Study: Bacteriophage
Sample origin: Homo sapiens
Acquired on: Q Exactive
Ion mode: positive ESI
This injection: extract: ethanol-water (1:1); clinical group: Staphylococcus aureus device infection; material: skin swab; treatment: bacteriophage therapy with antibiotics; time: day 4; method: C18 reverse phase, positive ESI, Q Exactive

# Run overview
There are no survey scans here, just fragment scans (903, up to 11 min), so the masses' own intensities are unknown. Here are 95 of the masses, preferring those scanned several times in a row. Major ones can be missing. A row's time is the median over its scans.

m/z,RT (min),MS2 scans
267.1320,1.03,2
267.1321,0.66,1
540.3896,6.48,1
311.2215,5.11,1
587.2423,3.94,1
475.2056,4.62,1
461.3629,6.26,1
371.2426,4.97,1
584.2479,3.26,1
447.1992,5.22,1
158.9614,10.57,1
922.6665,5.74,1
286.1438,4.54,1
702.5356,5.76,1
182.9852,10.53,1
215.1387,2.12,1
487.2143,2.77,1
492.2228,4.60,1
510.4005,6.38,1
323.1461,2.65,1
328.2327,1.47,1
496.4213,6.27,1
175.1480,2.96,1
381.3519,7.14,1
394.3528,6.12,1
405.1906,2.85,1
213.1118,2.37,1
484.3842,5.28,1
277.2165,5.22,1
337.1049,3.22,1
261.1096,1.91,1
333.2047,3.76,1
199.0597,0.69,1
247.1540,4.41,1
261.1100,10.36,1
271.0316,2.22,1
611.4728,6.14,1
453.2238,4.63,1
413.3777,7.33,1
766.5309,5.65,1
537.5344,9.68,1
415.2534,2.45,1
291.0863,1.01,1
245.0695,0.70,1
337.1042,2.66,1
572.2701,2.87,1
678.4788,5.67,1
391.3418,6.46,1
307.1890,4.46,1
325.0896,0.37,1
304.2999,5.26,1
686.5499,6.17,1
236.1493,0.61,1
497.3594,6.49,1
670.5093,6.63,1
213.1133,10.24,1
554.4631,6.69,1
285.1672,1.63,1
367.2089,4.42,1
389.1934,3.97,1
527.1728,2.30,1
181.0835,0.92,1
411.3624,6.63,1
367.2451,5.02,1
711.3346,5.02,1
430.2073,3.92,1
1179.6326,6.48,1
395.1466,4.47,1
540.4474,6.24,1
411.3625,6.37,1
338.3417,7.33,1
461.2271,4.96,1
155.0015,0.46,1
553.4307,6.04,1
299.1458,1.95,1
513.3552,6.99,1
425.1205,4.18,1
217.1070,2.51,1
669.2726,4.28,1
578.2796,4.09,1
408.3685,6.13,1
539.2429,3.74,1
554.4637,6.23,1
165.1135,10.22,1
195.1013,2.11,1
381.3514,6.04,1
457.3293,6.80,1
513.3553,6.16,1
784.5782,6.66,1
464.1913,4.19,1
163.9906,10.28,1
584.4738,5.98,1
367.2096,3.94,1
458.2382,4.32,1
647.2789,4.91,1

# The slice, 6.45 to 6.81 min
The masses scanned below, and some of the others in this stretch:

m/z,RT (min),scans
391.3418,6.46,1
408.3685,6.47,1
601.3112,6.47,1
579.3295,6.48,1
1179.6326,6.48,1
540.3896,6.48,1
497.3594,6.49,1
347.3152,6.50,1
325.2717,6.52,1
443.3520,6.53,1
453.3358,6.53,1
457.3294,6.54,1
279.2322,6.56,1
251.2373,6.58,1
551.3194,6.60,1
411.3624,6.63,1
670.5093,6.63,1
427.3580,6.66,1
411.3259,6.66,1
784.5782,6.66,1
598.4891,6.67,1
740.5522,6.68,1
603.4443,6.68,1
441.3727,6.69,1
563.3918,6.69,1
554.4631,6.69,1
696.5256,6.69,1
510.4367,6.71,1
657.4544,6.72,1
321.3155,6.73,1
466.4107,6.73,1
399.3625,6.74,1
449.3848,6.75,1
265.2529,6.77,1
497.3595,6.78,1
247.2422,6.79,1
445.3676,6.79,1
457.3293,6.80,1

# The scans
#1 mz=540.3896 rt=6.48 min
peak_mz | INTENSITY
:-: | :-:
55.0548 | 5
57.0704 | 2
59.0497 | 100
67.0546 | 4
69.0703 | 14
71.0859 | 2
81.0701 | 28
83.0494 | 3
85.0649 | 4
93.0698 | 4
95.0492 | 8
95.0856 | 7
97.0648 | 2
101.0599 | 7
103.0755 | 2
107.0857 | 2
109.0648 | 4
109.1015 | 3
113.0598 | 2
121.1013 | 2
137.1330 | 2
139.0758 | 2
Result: Tentative formulas, best first: C30H54NO7+ 0.86. Assuming C30H54NO7+: assigned product ions: 109.0648 C7H9O+, 101.0599 C5H9O2+, 95.0856 C7H11+, 95.0492 C6H7O+, 81.0701 C6H9+, 69.0703 C5H9+, 67.0546 C5H7+, 59.0497 C3H7O+, 55.0548 C4H7+. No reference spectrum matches.

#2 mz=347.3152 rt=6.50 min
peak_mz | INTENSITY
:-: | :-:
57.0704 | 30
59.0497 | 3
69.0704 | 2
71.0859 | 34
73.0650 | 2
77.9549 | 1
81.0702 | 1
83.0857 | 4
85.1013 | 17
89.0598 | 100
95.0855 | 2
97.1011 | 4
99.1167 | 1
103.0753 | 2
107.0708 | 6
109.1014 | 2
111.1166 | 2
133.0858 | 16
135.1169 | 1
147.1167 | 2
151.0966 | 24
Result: Likely 2-[2-(2-tetradecoxyethoxy)ethoxy]ethanol, CCCCCCCCCCCCCCOCCOCCOCCO or a close isomer (C20H42O4, [M+H]+). (p = 0.71). Class: Organooxygen compounds.
Peaks:
- 57.0704 C4H9+
- 71.0859 C5H11+
- 85.1013 C6H13+
- 97.1011 C7H13+
- 107.0708 C4H11O3+
- 151.0966 C6H15O4+

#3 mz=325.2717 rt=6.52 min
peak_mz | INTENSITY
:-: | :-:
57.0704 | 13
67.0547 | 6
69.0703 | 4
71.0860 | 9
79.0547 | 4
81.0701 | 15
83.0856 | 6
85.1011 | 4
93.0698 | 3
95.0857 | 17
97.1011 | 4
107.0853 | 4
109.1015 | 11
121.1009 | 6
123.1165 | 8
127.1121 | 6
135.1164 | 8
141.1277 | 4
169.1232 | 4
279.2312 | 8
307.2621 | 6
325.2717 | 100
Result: Mass differences fit H2O to 307.2621, C2H6O to 279.2312. Small ions: 135.1164 C10H15+, 123.1165 C9H15+, 121.1009 C9H13+, 109.1015 C8H13+, 107.0853 C8H11+, 97.1011 C7H13+, 95.0857 C7H11+, 93.0698 C7H9+, 85.1011 C6H13+, 83.0856 C6H11+, 81.0701 C6H9+, 79.0547 C6H7+, 71.0860 C5H11+, 69.0703 C5H9+, 67.0547 C5H7+, 57.0704 C4H9+. Tentative formulas, best first: C18H38NaO3+ 0.11. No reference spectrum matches.

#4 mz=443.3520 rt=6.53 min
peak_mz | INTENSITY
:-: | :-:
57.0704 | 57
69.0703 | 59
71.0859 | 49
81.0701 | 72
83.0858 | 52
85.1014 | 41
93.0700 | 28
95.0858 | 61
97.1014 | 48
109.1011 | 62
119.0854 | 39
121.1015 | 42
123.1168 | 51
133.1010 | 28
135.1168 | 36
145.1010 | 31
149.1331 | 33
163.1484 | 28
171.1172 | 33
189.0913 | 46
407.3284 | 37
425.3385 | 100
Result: Small ions: 171.1172 C13H15+, 163.1484 C12H19+, 149.1331 C11H17+, 145.1010 C11H13+, 135.1168 C10H15+, 133.1010 C10H13+, 123.1168 C9H15+, 121.1015 C9H13+, 119.0854 C9H11+, 109.1011 C8H13+, 97.1014 C7H13+, 95.0858 C7H11+, 93.0700 C7H9+, 85.1014 C6H13+, 83.0858 C6H11+, 81.0701 C6H9+, 71.0859 C5H11+, 69.0703 C5H9+, 57.0704 C4H9+. No formula scored well. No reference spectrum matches.

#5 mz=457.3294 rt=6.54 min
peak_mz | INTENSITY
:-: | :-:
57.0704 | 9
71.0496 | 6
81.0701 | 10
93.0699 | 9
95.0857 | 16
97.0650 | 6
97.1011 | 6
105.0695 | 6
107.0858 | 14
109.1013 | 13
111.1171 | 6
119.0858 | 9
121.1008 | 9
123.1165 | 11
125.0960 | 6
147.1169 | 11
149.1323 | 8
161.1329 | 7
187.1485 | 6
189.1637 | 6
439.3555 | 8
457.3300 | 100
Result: Tentative composition C29H45O4+. A better scan would help confirm this. (p = 0.88).
Peaks:
- 57.0704 C4H9+
- 71.0496 C4H7O+
- 81.0701 C6H9+
- 93.0699 C7H9+
- 95.0857 C7H11+
- 97.0650 C6H9O+
- 97.1011 C7H13+
- 105.0695 C8H9+
- 107.0858 C8H11+
- 109.1013 C8H13+
- 111.1171 C8H15+
- 119.0858 C9H11+
- 121.1008 C9H13+
- 123.1165 C9H15+
- 125.0960 C8H13O+
- 147.1169 C11H15+
- 149.1323 C11H17+
- 161.1329 C12H17+
- 187.1485 C14H19+
- 189.1637 C14H21+
- 457.3300 C29H45O4+ precursor

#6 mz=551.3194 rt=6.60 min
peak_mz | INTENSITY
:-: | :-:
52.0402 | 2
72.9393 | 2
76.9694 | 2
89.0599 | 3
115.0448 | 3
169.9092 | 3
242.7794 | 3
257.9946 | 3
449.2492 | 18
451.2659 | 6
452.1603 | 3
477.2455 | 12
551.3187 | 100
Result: Tentative composition C28H48NaO9+. Another ion of the same compound would help confirm this.

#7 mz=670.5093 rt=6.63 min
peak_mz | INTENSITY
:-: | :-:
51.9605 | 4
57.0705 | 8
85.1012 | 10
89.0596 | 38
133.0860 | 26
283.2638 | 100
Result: Likely CCCCCCCCCCCCCCCC(=O)OCCOCCOCCOCCOCCOCCOCCOCCOCCO or a close isomer (C34H68O11, [M+NH4]+). (p = 0.73).
Peaks:
- 57.0705 C4H9+
- 85.1012 C6H13+
- 89.0596 C4H9O2+
- 133.0860 C6H13O3+
- 283.2638 C18H35O2+

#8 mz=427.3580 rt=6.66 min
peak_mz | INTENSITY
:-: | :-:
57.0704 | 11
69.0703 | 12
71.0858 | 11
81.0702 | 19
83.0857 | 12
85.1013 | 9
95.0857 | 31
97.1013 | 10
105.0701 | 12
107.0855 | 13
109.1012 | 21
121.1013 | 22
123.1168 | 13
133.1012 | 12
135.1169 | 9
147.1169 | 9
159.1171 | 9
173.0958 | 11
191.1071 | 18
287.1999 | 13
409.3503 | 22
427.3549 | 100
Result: Tentative composition C29H47O2+. (p = 0.90). Class: Steroids and steroid derivatives.
Candidates for C29H46O2 [M+H]+, with the chance of each:
- CCC(CCC(C)C1CCC2C3=CC(=O)C4CC(=O)CCC4(C)C3CCC21C)C(C)C (in silico) 0.08
- 7-Oxostigmasterol, CCC(C=CC(C)C1CCC2C3C(=O)C=C4CC(O)CCC4(C)C3CCC12C)C(C)C 0.03
- not listed 0.89
Peaks:
- 57.0704 C4H9+
- 69.0703 C5H9+
- 71.0858 C5H11+
- 81.0702 C6H9+
- 83.0857 C6H11+
- 85.1013 C6H13+
- 95.0857 C7H11+
- 97.1013 C7H13+
- 105.0701 C8H9+
- 107.0855 C8H11+
- 109.1012 C8H13+
- 121.1013 C9H13+
- 123.1168 C9H15+
- 133.1012 C10H13+
- 135.1169 C10H15+
- 147.1169 C11H15+
- 159.1171 C12H15+
- 173.0958 C12H13O+
- 191.1071 C12H15O2+
- 287.1999 C19H27O2+
- 427.3549 C29H47O2+ precursor

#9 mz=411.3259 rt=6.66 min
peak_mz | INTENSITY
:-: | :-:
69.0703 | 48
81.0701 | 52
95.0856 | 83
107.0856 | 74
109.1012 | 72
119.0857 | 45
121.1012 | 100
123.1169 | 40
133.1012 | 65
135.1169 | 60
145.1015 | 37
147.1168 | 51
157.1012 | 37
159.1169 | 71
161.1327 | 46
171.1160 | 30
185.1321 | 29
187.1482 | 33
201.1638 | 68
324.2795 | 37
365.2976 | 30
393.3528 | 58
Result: Tentative formulas, best first: C28H43O2+ 0.64. Assuming C28H43O2+: assigned ions: 201.1638 C15H21+, 187.1482 C14H19+, 185.1321 C14H17+, 171.1160 C13H15+, 161.1327 C12H17+, 159.1169 C12H15+, 157.1012 C12H13+, 147.1168 C11H15+, 145.1015 C11H13+, 135.1169 C10H15+, 133.1012 C10H13+, 123.1169 C9H15+, 121.1012 C9H13+, 119.0857 C9H11+, 109.1012 C8H13+, 107.0856 C8H11+, 95.0856 C7H11+, 81.0701 C6H9+, 69.0703 C5H9+. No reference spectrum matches.

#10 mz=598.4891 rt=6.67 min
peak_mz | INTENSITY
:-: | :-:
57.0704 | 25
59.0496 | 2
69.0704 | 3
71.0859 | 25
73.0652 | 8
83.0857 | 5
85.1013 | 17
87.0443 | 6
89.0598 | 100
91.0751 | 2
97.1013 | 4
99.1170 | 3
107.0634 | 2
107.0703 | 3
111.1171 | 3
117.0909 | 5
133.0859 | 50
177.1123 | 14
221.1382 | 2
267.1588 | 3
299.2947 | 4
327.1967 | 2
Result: [M+NH4]+ of C31H64O9; a weak lead is CCCCCCCCCCCCCCCOCCOCCOCCOCCOCCOCCOCCOCCO or something close to it. (p = 0.64).
Peaks:
- 57.0704 C4H9+
- 71.0859 C5H11+
- 73.0652 C4H9O+
- 83.0857 C6H11+
- 85.1013 C6H13+
- 87.0443 C4H7O2+
- 117.0909 C6H13O2+
- 299.2947 C19H39O2+

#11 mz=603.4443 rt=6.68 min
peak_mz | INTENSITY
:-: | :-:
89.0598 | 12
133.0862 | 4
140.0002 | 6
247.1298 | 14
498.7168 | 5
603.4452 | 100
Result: Appears at about the same time as scan 10, and together they fit one molecule, C31H64O9, as [M+NH4]+ there and [M+Na]+ here. [M+Na]+ of C31H64O9; a weak lead is CCCCCCCCCCCCCCCOCCOCCOCCOCCOCCOCCOCCOCCO or something close to it. (p = 0.59) Class: Organooxygen compounds. Another ion of the same compound would help confirm this.

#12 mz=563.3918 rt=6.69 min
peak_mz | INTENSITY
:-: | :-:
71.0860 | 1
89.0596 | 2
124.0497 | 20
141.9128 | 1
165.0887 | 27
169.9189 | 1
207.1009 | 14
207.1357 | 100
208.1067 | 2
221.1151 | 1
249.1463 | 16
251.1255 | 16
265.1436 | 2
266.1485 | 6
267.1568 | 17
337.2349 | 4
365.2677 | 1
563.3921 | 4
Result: Tentative formulas, best first: C31H56NaO7+ 0.22. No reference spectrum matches.

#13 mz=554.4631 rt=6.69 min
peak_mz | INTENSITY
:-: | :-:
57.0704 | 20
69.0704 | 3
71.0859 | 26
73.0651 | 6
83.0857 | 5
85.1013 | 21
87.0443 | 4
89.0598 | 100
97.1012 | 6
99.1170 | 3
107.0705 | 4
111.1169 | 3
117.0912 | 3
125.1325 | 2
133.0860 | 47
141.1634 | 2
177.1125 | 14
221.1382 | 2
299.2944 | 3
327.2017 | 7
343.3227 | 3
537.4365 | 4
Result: [M+NH4]+ of C29H60O8; a weak lead is CCCCCCCCCCCCCCCOCCOCCOCCOCCOCCOCCOCCO or something close to it. (p = 0.65). Class: Organooxygen compounds.
Peaks:
- 57.0704 C4H9+
- 71.0859 C5H11+
- 73.0651 C4H9O+
- 83.0857 C6H11+
- 85.1013 C6H13+
- 97.1012 C7H13+
- 107.0705 C4H11O3+
- 327.2017 C14H31O8+

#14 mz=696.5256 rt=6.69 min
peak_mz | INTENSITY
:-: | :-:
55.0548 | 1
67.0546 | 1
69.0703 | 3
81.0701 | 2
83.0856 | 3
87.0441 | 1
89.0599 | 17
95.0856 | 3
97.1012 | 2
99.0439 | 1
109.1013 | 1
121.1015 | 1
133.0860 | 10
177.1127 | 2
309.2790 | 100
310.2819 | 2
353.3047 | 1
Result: [M+NH4]+ of C36H70O11; a weak lead is CCCCCCCCC=CCCCCCCCC(=O)OCCOCCOCCOCCOCCOCCOCCOCCOCCO or something close to it. (p = 0.65). Class: Fatty Acyls.
Peaks:
- 89.0599 C4H9O2+
- 133.0860 C6H13O3+
- 309.2790 C20H37O2+

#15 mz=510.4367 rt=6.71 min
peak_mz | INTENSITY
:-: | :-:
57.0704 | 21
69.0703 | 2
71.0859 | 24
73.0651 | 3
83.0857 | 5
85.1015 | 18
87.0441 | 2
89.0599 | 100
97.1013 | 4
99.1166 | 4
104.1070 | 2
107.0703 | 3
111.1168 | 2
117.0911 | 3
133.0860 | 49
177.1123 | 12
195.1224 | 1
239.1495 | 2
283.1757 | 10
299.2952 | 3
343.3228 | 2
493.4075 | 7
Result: [M+NH4]+ of C27H56O7; a weak lead is CCCCCCCCCCCCCCCOCCOCCOCCOCCOCCOCCO or something close to it. (p = 0.64).
Peaks:
- 57.0704 C4H9+
- 71.0859 C5H11+
- 83.0857 C6H11+
- 85.1015 C6H13+
- 283.1757 C12H27O7+

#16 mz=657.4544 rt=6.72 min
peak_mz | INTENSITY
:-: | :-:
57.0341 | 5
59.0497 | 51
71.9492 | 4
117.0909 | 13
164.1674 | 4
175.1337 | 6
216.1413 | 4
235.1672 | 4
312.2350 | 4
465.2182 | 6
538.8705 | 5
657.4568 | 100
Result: [M+Na]+ of C34H66O10; a weak lead is CCCCCCCCC=CCCCCCCCC(=O)OCCOCCOCCOCCOCCOCCOCCOCCO or something close to it. (p = 0.51). Class: Fatty Acyls. Another ion of the same compound would help confirm this.
Peaks:
- 57.0341 C3H5O+
- 59.0497 C3H7O+
- 117.0909 C6H13O2+
- 175.1337 C9H19O3+
- 235.1672 C13H24NaO2+
- 657.4568 C34H66NaO10+ precursor

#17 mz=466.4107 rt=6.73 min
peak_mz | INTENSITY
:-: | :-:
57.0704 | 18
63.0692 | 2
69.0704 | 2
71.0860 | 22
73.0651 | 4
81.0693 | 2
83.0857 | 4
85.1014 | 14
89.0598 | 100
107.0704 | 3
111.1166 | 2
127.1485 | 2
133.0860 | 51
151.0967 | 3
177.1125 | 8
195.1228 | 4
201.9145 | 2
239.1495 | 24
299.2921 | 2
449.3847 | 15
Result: [M+NH4]+ of C25H52O6; a weak lead is CCCCCCCCCCCCCCCOCCOCCOCCOCCOCCO or something close to it. (p = 0.57). Class: Organooxygen compounds.
Peaks:
- 57.0704 C4H9+
- 71.0860 C5H11+
- 73.0651 C4H9O+
- 83.0857 C6H11+
- 85.1014 C6H13+
- 239.1495 C10H23O6+
- 449.3847 C25H53O6+ loss of NH3

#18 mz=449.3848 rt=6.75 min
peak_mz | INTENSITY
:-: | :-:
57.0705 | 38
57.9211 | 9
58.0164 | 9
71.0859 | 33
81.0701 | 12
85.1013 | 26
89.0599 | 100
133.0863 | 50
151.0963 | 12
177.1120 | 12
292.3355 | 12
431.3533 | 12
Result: Elutes with scan 17, and the two masses fit one molecule, C25H52O6, as [M+NH4]+ there and [M+H]+ here. [M+H]+ of C25H52O6; a weak lead is CCCCCCCCCCCCCCCOCCOCCOCCOCCOCCO or something close to it. (p = 0.60). Class: Organooxygen compounds.
Peaks:
- 57.0705 C4H9+
- 71.0859 C5H11+
- 81.0701 C6H9+
- 85.1013 C6H13+
- 151.0963 C6H15O4+

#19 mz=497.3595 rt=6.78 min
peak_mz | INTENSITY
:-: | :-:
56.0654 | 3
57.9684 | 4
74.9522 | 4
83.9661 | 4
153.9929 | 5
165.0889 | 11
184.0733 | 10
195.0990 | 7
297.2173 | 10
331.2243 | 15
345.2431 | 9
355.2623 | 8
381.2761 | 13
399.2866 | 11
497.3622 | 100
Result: Tentative formulas, best first: C30H50NaO4+ 0.18. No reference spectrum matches.

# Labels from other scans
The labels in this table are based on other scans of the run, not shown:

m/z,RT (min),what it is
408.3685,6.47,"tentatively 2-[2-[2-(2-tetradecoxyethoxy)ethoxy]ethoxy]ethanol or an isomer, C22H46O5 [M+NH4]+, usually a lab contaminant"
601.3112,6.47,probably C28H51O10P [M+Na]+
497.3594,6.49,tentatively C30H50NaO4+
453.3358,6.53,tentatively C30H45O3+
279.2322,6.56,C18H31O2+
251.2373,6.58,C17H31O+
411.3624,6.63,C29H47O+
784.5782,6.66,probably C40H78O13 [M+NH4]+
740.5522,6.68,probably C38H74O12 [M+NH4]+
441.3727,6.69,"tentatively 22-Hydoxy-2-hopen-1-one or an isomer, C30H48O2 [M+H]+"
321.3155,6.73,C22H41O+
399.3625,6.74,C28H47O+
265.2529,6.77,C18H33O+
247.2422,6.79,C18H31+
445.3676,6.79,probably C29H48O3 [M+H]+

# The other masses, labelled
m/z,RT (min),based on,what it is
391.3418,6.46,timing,"probably [M+H]+ of the molecule that gives 408.3685 (C22H46O5), usually a lab contaminant"
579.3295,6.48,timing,probably [M+H]+ of the molecule that gives 601.3112 (C28H51O10P)
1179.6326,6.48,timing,probably [2M+Na]+ of the molecule that gives 601.3112 (C28H51O10P)
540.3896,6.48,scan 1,unassigned
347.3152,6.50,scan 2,"likely 2-[2-(2-tetradecoxyethoxy)ethoxy]ethanol or an isomer, C20H42O4 [M+H]+, usually a lab contaminant"
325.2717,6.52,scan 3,unassigned
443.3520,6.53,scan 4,unassigned
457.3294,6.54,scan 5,tentatively C29H45O4+
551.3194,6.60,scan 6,tentatively C28H48NaO9+
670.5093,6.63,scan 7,"likely CCCCCCCCCCCCCCCC(=O)OCCOCCOCCOCCOCCOCCOCCOCCOCCO or an isomer, C34H68O11 [M+NH4]+, usually a lab contaminant"
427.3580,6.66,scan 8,tentatively C29H47O2+
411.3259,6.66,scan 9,unassigned
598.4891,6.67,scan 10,"tentatively CCCCCCCCCCCCCCCOCCOCCOCCOCCOCCOCCOCCOCCO or an isomer, C31H64O9 [M+NH4]+, usually a lab contaminant"
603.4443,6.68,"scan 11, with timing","probably [M+Na]+ of the molecule that gives 598.4891 (tentatively CCCCCCCCCCCCCCCOCCOCCOCCOCCOCCOCCOCCOCCO or an isomer), usually a lab contaminant"
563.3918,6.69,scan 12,unassigned
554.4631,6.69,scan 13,"tentatively CCCCCCCCCCCCCCCOCCOCCOCCOCCOCCOCCOCCO or an isomer, C29H60O8 [M+NH4]+, usually a lab contaminant"
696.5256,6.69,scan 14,"tentatively CCCCCCCCC=CCCCCCCCC(=O)OCCOCCOCCOCCOCCOCCOCCOCCOCCO or an isomer, C36H70O11 [M+NH4]+, usually a lab contaminant"
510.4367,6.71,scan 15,"tentatively CCCCCCCCCCCCCCCOCCOCCOCCOCCOCCOCCO or an isomer, C27H56O7 [M+NH4]+, usually a lab contaminant"
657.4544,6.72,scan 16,"tentatively CCCCCCCCC=CCCCCCCCC(=O)OCCOCCOCCOCCOCCOCCOCCOCCO or an isomer, C34H66O10 [M+Na]+, usually a lab contaminant"
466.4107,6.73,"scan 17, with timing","probably [M+NH4]+ of the molecule that gives 449.3848 (tentatively CCCCCCCCCCCCCCCOCCOCCOCCOCCOCCO or an isomer), usually a lab contaminant"
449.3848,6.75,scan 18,"tentatively CCCCCCCCCCCCCCCOCCOCCOCCOCCOCCO or an isomer, C25H52O6 [M+H]+, usually a lab contaminant"
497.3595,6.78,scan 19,unassigned
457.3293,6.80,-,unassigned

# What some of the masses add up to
- At 6.47 min, 2 masses probably come from one molecule, tentatively 2-[2-[2-(2-tetradecoxyethoxy)ethoxy]ethoxy]ethanol or an isomer (C22H46O5), usually a lab contaminant: 408.3685 [M+NH4]+ and 391.3418 [M+H]+.
- At 6.47 min, 3 masses probably come from one molecule, C28H51O10P: 601.3112 [M+Na]+, 579.3295 [M+H]+ and 1179.6326 [2M+Na]+.
- At 6.67 min, 2 masses probably come from one molecule, tentatively CCCCCCCCCCCCCCCOCCOCCOCCOCCOCCOCCOCCOCCO or an isomer (C31H64O9), usually a lab contaminant: 598.4891 [M+NH4]+ and 603.4443 [M+Na]+.
- At 6.75 min, 2 masses probably come from one molecule, tentatively CCCCCCCCCCCCCCCOCCOCCOCCOCCOCCO or an isomer (C25H52O6), usually a lab contaminant: 449.3848 [M+H]+ and 466.4107 [M+NH4]+.